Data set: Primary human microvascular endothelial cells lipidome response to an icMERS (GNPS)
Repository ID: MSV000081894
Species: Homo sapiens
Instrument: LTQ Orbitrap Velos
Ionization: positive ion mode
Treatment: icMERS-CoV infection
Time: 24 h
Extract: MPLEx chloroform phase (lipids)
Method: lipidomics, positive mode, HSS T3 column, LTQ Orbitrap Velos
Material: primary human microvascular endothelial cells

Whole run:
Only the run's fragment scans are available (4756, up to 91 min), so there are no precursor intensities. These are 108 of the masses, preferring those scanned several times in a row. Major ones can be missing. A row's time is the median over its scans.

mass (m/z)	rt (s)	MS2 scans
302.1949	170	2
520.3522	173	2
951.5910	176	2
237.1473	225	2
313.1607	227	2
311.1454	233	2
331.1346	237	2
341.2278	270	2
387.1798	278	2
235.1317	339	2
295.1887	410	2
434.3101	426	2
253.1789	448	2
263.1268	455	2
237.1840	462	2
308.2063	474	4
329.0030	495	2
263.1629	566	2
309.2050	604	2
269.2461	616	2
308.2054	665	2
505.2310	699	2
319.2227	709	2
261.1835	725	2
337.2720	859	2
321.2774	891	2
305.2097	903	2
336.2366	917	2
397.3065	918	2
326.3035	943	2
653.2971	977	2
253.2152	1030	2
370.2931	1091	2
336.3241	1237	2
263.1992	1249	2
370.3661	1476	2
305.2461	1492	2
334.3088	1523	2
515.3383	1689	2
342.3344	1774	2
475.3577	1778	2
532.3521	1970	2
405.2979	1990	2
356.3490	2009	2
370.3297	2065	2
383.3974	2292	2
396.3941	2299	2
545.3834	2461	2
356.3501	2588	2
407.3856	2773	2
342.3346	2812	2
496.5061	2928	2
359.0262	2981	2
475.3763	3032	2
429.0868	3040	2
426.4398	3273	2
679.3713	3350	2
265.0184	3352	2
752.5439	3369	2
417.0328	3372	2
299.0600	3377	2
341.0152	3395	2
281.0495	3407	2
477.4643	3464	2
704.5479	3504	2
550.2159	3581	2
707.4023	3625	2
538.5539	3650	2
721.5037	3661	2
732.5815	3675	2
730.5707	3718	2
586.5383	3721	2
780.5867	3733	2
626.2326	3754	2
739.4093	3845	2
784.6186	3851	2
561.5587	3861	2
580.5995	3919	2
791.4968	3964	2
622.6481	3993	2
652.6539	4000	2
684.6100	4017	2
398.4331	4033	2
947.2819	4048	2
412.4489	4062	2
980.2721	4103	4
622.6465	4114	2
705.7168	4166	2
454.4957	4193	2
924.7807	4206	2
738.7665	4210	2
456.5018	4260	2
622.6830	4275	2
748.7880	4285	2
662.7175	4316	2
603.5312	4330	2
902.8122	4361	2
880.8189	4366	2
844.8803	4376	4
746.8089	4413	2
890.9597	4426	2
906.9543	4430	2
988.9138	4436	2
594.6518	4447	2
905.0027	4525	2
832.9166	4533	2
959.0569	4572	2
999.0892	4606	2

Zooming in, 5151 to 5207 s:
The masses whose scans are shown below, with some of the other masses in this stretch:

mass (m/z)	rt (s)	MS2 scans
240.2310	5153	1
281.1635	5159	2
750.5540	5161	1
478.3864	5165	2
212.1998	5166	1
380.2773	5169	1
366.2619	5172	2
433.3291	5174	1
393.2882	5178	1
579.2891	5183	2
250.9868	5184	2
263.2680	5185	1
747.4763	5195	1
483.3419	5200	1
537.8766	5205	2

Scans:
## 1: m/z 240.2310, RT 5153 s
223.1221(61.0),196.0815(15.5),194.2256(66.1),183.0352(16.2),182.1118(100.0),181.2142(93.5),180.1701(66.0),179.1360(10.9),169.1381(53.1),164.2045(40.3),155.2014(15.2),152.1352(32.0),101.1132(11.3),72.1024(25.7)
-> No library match. No formula scored well. Mass differences fit CH2O2 to 194.2256.

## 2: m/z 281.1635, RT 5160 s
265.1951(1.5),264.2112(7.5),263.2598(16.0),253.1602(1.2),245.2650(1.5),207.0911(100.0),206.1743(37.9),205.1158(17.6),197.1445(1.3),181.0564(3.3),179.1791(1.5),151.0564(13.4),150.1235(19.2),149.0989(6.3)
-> Ion formula probably C18H21N2O+. Some main peaks are unassigned, so the spectrum may be mixed.

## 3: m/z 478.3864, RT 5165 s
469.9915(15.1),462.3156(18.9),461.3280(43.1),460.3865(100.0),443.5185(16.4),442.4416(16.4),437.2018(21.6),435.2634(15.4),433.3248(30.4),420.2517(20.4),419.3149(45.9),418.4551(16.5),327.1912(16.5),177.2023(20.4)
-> Ion formula probably C29H52NO4+.

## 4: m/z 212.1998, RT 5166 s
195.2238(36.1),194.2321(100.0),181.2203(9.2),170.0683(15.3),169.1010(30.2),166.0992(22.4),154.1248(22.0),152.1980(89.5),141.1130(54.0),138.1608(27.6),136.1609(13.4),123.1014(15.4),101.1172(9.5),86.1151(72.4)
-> Ion formula probably C13H26NO+. A better scan would help confirm this. Some main peaks are unassigned, so the spectrum may be mixed.

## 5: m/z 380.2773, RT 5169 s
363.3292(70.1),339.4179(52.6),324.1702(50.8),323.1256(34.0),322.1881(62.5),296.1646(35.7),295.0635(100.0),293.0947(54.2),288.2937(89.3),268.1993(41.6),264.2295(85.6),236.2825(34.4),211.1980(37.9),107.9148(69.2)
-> Ion formula probably C22H38NO4+.

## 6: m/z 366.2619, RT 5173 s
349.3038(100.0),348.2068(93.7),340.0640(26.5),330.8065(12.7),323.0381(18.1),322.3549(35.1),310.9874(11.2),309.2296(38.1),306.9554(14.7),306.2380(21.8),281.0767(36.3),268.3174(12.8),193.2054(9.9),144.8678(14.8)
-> Ion formula probably C21H36NO4+. Some main peaks are unassigned, so the spectrum may be mixed.

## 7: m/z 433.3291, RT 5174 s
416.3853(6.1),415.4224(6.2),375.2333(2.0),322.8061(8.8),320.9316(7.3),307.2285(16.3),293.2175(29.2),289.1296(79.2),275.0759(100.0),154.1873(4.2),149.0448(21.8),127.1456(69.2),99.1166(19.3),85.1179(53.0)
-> Ion formula probably C27H45O4+. A better scan would help confirm this. Some main peaks are unassigned, so the spectrum may be mixed.

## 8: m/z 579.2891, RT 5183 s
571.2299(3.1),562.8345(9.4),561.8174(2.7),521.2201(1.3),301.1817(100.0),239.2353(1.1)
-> Ion formula probably C32H44NaO8+. A better scan would help confirm this.

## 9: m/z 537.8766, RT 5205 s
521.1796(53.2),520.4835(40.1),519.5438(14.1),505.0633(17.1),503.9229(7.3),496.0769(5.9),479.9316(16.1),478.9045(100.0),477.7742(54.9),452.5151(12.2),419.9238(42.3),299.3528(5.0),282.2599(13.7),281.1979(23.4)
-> Reads as inorganic or metal-containing ion. A better scan would help confirm this. Confidence 0.78.

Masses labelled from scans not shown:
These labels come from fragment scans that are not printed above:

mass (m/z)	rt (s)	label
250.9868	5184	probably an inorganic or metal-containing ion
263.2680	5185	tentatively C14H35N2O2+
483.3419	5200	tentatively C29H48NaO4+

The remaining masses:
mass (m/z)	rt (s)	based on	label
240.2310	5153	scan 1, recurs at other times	unassigned (perhaps background, or a peak's tail)
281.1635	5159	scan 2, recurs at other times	tentatively C18H21N2O+ (the spectrum may be mixed) (perhaps background, or a peak's tail)
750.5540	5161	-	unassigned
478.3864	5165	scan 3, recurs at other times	tentatively C29H52NO4+ (perhaps background, or a peak's tail)
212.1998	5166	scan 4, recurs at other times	tentatively C13H26NO+ (the spectrum may be mixed) (perhaps background, or a peak's tail)
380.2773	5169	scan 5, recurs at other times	tentatively C22H38NO4+ (perhaps background, or a peak's tail)
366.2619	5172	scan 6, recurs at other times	tentatively C21H36NO4+ (the spectrum may be mixed) (perhaps background, or a peak's tail)
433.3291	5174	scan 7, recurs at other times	tentatively C27H45O4+ (the spectrum may be mixed) (perhaps background, or a peak's tail)
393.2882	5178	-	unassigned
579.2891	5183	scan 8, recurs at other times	tentatively C32H44NaO8+ (perhaps background, or a peak's tail)
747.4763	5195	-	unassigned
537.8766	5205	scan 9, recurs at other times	probably an inorganic or metal-containing ion (perhaps background, or a peak's tail)